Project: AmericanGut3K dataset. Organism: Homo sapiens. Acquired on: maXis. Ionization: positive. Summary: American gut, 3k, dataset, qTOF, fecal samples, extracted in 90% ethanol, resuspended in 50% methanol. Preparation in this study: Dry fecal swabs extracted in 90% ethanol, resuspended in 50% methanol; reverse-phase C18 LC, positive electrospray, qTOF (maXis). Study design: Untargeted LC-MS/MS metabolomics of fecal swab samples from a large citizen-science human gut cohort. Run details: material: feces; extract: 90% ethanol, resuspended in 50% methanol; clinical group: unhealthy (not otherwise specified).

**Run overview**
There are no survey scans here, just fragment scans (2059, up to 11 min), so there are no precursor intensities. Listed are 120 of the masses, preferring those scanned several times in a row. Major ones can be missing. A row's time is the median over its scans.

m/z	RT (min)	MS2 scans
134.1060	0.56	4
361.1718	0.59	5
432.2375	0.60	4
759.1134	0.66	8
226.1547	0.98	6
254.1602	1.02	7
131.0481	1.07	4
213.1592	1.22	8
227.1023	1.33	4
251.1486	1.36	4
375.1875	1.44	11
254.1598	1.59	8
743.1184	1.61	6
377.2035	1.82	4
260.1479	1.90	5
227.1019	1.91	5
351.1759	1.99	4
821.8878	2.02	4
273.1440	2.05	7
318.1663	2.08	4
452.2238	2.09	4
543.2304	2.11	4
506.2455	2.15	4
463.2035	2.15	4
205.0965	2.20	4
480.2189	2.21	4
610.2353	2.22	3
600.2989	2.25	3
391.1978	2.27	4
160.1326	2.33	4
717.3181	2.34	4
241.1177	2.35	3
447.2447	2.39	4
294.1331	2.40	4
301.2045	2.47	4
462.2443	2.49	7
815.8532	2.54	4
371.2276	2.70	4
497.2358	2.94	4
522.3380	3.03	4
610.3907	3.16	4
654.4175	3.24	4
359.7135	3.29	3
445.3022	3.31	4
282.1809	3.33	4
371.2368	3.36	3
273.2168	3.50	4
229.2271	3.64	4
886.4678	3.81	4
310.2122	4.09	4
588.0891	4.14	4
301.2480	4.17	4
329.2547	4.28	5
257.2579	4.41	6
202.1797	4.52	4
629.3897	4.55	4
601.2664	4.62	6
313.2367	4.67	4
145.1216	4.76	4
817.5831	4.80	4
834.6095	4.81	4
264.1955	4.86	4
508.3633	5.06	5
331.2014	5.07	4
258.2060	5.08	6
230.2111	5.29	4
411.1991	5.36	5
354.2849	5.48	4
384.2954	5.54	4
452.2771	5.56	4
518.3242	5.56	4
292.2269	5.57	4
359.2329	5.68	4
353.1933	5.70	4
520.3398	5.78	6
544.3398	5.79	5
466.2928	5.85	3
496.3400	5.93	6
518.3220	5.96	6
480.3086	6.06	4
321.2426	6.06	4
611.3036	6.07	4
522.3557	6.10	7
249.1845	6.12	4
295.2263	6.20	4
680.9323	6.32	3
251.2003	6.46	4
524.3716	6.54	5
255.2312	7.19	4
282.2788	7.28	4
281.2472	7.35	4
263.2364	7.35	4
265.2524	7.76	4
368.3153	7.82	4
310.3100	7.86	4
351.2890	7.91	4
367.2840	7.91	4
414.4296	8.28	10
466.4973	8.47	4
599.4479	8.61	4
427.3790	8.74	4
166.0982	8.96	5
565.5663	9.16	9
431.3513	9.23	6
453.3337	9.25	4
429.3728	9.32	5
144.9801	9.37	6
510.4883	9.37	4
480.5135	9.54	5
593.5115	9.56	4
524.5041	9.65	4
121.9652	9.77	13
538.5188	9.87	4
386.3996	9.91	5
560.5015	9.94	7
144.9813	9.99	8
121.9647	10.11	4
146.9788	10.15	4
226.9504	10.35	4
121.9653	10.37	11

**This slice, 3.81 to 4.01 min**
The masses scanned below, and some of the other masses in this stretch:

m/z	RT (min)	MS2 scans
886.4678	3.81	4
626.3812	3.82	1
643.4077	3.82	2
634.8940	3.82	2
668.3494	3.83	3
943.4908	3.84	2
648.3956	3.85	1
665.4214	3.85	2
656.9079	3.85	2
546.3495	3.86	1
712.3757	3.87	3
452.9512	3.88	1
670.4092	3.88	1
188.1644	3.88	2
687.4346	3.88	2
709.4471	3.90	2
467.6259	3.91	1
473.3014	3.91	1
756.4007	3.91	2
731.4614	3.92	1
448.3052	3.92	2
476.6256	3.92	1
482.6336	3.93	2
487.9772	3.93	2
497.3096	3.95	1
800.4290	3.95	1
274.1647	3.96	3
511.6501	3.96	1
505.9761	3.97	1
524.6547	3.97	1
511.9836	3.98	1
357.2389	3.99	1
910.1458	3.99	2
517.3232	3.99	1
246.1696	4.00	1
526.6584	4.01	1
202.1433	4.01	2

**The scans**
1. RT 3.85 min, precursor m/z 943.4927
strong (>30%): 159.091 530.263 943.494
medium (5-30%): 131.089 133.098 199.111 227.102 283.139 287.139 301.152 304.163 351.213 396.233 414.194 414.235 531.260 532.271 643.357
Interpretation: Low-mass fragments fit 159.091 C10H11N2+. Commonly read as 159.091 (tryptophan immonium), though other structures fit. Formula: undetermined. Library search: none.

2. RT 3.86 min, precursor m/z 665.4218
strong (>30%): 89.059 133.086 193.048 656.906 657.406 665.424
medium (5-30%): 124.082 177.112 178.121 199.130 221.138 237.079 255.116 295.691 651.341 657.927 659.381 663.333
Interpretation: Low-mass fragments fit 133.086 C6H13O3+, 89.059 C4H9O2+. Commonly read as 133.086 (polyethylene glycol unit), 89.059 (polyethylene glycol unit), though other structures fit. Formula: undetermined. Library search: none.

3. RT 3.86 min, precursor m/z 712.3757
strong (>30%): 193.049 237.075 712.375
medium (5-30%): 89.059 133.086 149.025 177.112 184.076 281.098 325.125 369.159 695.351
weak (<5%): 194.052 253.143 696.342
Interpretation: Likely formula C32H54O16 ([M+NH4]+, ion C32H58NO16+). Estimated probability 0.73.
Annotated peaks: 89.059 C4H9O2+; 193.049 C10H9O4+; 237.075 C12H13O5+; 253.143 C14H21O4+; 325.125 C16H21O7+; 696.342 C31H54NO16+ (loss of CH4); 712.375 C32H58NO16+ precursor

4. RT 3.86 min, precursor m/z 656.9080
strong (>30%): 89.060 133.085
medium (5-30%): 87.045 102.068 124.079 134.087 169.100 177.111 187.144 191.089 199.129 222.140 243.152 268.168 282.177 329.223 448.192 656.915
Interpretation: Low-mass fragments fit 169.100 C13H13+, 133.085 C6H13O3+, 89.060 C4H9O2+. Commonly read as 133.085 (polyethylene glycol unit), 89.060 (polyethylene glycol unit), though other structures fit. Formula: undetermined. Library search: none.

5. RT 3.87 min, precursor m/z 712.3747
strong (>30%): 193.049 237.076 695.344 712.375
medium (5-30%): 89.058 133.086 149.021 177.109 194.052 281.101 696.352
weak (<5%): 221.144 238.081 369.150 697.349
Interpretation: Losses from the precursor: NH3 to 695.344. Low-mass fragments fit 133.086 C6H13O3+. Commonly read as 133.086 (polyethylene glycol unit), though other structures fit. Formula: undetermined. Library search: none.

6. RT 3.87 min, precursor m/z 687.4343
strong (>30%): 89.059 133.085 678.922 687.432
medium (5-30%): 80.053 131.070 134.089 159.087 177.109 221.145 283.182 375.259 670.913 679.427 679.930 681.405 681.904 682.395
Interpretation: Low-mass fragments fit 131.070 C6H11O3+, 89.059 C4H9O2+. Commonly read as 89.059 (polyethylene glycol unit), though other structures fit. Formula: undetermined. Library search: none.

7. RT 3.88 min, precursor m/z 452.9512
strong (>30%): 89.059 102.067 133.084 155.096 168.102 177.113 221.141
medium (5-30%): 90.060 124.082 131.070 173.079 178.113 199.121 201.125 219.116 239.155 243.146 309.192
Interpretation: Low-mass fragments fit 131.070 C6H11O3+, 89.059 C4H9O2+. Commonly read as 89.059 (polyethylene glycol unit), though other structures fit. Formula: undetermined. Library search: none.

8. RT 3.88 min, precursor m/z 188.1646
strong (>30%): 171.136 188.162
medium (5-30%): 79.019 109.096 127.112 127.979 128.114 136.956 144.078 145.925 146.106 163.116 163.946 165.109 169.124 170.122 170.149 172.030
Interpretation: Tentative composition C10H22NO2+.

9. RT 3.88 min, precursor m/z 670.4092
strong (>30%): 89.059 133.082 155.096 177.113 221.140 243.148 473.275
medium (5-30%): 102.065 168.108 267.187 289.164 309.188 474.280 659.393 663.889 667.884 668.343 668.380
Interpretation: Low-mass fragments fit 102.065 C3H8N3O+, 89.059 C4H9O2+. Commonly read as 89.059 (polyethylene glycol unit), though other structures fit. Formula: undetermined. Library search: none.

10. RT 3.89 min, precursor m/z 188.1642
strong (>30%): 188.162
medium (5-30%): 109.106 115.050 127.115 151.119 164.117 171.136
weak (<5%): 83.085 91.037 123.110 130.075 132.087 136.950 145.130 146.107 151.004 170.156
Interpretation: Composition C10H22NO2+; not identified further.

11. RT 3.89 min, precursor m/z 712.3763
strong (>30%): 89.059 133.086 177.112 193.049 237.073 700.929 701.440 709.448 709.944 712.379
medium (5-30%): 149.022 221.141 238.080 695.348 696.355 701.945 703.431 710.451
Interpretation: Losses from the precursor: NH3 to 695.348. Low-mass fragments fit 133.086 C6H13O3+, 89.059 C4H9O2+. Commonly read as 133.086 (polyethylene glycol unit), 89.059 (polyethylene glycol unit), though other structures fit. Formula: undetermined. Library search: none.

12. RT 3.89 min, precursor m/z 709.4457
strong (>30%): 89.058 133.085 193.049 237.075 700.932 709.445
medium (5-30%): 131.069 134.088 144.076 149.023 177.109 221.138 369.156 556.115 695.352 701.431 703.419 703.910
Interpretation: Tentative composition C34H65N2O13+. This ion alone may not settle the call. Estimated probability 0.65.
Annotated peaks: 89.058 C4H9O2+; 131.069 C6H11O3+; 133.085 C6H13O3+; 149.023 C8H5O3+; 193.049 C10H9O4+; 221.138 C10H21O5+; 237.075 C12H13O5+; 709.445 C34H65N2O13+ precursor

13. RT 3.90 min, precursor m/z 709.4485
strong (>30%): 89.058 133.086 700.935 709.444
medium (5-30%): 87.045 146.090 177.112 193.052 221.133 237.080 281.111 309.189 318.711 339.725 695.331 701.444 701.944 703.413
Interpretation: Tentative composition C34H65N2O13+. This ion alone may not settle the call.

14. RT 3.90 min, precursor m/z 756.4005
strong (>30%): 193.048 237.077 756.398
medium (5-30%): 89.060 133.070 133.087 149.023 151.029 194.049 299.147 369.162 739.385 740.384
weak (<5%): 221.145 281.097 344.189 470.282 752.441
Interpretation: Tentative composition C34H62NO17+. A better scan would help confirm this. Estimated probability 0.69.
Annotated peaks: 89.060 C4H9O2+; 149.023 C8H5O3+; 193.048 C10H9O4+; 237.077 C15H11NO2+•; 299.147 C15H23O6+; 344.189 C13H30NO9+; 369.162 C29H21+; 756.398 C34H62NO17+ precursor

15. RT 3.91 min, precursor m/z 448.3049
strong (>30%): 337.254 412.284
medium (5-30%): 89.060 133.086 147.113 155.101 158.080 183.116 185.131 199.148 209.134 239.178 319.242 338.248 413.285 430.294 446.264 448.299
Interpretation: Composition C26H42NO5+; not identified further. Estimated probability 1.00. Likely class: Steroids and steroid derivatives.
Annotated peaks: 158.080 C7H12NO3+; 183.116 C14H15+; 185.131 C14H17+; 239.178 C18H23+; 412.284 C26H38NO3+ (loss of 2 H2O); 430.294 C26H40NO4+ (loss of H2O)

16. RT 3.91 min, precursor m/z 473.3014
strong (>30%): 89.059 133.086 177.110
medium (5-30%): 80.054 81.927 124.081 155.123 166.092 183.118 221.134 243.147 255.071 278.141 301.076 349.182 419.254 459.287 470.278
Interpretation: Low-mass fragments fit 133.086 C6H13O3+, 89.059 C4H9O2+. Commonly read as 133.086 (polyethylene glycol unit), 89.059 (polyethylene glycol unit), though other structures fit. Formula: undetermined. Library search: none.

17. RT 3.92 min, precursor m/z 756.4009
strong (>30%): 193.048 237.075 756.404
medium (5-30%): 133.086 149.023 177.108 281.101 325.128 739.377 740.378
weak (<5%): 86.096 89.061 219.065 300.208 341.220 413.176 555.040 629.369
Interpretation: Low-mass fragments fit 133.086 C6H13O3+, 86.096 C5H12N+. Commonly read as 133.086 (polyethylene glycol unit), though other structures fit. Formula: undetermined. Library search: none.

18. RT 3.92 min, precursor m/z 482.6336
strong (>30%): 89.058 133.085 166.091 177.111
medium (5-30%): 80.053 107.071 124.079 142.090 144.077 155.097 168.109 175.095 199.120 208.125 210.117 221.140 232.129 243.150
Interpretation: Low-mass fragments fit 133.085 C6H13O3+. Commonly read as 133.085 (polyethylene glycol unit), though other structures fit. Formula: undetermined. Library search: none.

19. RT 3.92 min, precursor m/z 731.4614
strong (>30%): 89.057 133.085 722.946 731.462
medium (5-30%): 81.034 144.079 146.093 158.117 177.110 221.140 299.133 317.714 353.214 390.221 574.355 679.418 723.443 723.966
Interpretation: Low-mass fragments fit 158.117 C8H16NO2+, 133.085 C6H13O3+, 81.034 C5H5O+. Commonly read as 133.085 (polyethylene glycol unit), though other structures fit. Formula: undetermined. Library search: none.

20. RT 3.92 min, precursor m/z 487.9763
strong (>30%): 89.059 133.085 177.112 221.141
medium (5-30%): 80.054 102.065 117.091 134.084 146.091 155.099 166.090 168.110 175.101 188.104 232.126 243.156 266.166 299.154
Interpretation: Low-mass fragments fit 146.091 C5H12N3O2+, 133.085 C6H13O3+, 117.091 C6H13O2+, 102.065 C3H8N3O+, 89.059 C4H9O2+. Commonly read as 133.085 (polyethylene glycol unit), 89.059 (polyethylene glycol unit), though other structures fit. Formula: undetermined. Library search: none.

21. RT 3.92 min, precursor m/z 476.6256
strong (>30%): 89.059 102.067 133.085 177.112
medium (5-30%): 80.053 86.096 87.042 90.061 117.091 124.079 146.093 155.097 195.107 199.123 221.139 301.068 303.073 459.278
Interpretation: Low-mass fragments fit 133.085 C6H13O3+, 117.091 C6H13O2+, 89.059 C4H9O2+, 86.096 C5H12N+. Commonly read as 133.085 (polyethylene glycol unit), 89.059 (polyethylene glycol unit), though other structures fit. Formula: undetermined. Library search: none.

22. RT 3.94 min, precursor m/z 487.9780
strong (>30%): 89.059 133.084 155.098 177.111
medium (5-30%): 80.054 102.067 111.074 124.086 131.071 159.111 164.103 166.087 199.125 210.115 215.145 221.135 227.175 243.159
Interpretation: Low-mass fragments fit 124.086 C6H10N3+, 89.059 C4H9O2+. Commonly read as 89.059 (polyethylene glycol unit), though other structures fit. Formula: undetermined. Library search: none.

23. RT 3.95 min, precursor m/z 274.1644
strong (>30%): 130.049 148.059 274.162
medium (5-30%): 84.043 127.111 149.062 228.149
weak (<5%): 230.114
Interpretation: Likely formula C13H23NO5 ([M+H]+, ion C13H24NO5+). Estimated probability 0.87. Likely class: Carboxylic acids and derivatives. A better scan would help confirm this.
Annotated peaks: 127.111 C8H15O+; 130.049 C5H8NO3+; 148.059 C5H10NO4+; 274.162 C13H24NO5+ precursor
Possible structures for C13H23NO5 [M+H]+ (probability): Glu-C8:0, CCCCCCCC(=O)NC(CCC(=O)O)C(=O)O, p=0.20; 2-(4-methylheptanoylamino)pentanedioic acid, CCCC(C)CCC(=O)NC(CCC(=O)O)C(=O)O, p=0.11; 2-methyl-3-(octanoylamino)butanedioic acid, CCCCCCCC(=O)NC(C(=O)O)C(C)C(=O)O, p=0.10; not listed, p=0.59

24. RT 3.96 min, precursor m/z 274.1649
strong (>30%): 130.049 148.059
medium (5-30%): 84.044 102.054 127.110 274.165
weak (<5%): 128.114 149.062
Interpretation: Likely Glu-C8:0, CCCCCCCC(=O)NC(CCC(=O)O)C(=O)O (C13H23NO5, [M+H]+). Estimated probability 0.77.
Annotated peaks: 84.044 C4H6NO+; 102.054 C4H8NO2+; 127.110 C8H15O+ (piece *C(=O)CCCCCCC); 130.049 C5H8NO3+; 148.059 C5H10NO4+ (piece *NC(CCC(=O)O)C(=O)O); 274.165 C13H24NO5+ precursor
Possible structures for C13H23NO5 [M+H]+ (probability): Glu-C8:0, CCCCCCCC(=O)NC(CCC(=O)O)C(=O)O, p=0.77; not listed, p=0.23

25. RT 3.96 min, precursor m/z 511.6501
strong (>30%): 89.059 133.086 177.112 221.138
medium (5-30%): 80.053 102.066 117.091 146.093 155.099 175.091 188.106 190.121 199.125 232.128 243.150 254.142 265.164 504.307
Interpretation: Low-mass fragments fit 133.086 C6H13O3+, 89.059 C4H9O2+. Commonly read as 133.086 (polyethylene glycol unit), 89.059 (polyethylene glycol unit), though other structures fit. Formula: undetermined. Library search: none.

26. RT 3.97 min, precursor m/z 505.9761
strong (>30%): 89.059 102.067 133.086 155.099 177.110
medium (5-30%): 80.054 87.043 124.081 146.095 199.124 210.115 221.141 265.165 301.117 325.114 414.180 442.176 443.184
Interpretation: Low-mass fragments fit 146.095 C10H12N+, 133.086 C6H13O3+, 89.059 C4H9O2+. Commonly read as 133.086 (polyethylene glycol unit), 89.059 (polyethylene glycol unit), though other structures fit. Formula: undetermined. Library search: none.

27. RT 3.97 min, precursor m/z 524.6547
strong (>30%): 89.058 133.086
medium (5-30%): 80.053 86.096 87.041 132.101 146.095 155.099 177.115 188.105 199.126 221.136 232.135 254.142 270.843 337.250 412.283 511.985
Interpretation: Low-mass fragments fit 133.086 C6H13O3+, 132.101 C6H14NO2+, 86.096 C5H12N+. Commonly read as 133.086 (polyethylene glycol unit), 86.096 (leucine or isoleucine immonium), though other structures fit. Formula: undetermined. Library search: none.

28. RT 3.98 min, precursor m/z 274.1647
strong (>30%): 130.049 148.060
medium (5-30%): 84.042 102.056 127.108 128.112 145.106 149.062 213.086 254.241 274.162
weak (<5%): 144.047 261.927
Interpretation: Likely formula C13H23NO5 ([M+H]+, ion C13H24NO5+). Estimated probability 0.87. Likely class: Carboxylic acids and derivatives. A better scan would help confirm this.
Annotated peaks: 130.049 C5H8NO3+; 148.060 C5H10NO4+; 274.162 C13H24NO5+ precursor
Possible structures for C13H23NO5 [M+H]+ (probability): Glu-C8:0, CCCCCCCC(=O)NC(CCC(=O)O)C(=O)O, p=0.20; 2-(4-methylheptanoylamino)pentanedioic acid, CCCC(C)CCC(=O)NC(CCC(=O)O)C(=O)O, p=0.11; 2-methyl-3-(octanoylamino)butanedioic acid, CCCCCCCC(=O)NC(C(=O)O)C(C)C(=O)O, p=0.10; not listed, p=0.59

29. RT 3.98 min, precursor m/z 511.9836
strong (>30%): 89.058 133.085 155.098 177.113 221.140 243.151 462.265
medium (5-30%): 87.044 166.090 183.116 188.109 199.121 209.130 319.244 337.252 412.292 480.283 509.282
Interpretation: Low-mass fragments fit 87.044 C4H7O2+. Formula: undetermined. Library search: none.

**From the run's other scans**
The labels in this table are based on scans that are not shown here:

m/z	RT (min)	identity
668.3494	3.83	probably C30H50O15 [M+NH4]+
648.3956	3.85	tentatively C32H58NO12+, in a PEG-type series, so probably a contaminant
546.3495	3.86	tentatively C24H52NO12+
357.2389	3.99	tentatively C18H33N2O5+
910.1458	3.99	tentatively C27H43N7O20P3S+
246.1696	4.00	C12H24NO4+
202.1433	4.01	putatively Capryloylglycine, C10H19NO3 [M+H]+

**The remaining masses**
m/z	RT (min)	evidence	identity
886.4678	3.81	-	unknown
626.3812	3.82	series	probably an ethoxylated polymer, in a series with steps of C2H4O
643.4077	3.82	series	probably an ethoxylated polymer, in a series with steps of C2H4O
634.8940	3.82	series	probably an ethoxylated polymer, in a series with steps of C2H4O
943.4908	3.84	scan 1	unknown
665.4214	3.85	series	probably an ethoxylated polymer, in a series with steps of C2H4O
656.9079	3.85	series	probably an ethoxylated polymer, in a series with steps of C2H4O
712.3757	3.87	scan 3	probably C32H54O16 [M+NH4]+
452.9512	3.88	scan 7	unknown
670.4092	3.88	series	probably an ethoxylated polymer, in a series with steps of C2H4O
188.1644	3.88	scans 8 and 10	tentatively C10H22NO2+
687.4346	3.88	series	probably an ethoxylated polymer, in a series with steps of C2H4O
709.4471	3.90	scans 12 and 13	tentatively C34H65N2O13+
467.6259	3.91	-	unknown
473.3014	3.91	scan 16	unknown
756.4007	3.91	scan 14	tentatively C34H62NO17+
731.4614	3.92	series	probably an ethoxylated polymer, in a series with steps of C2H4O
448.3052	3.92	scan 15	C26H42NO5+
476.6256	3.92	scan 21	unknown
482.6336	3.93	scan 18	unknown
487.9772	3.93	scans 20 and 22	unknown
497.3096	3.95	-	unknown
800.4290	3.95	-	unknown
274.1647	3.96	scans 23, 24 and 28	likely Glu-C8:0, C13H23NO5 [M+H]+
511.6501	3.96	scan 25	unknown
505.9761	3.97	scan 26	unknown
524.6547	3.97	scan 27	unknown
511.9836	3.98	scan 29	unknown
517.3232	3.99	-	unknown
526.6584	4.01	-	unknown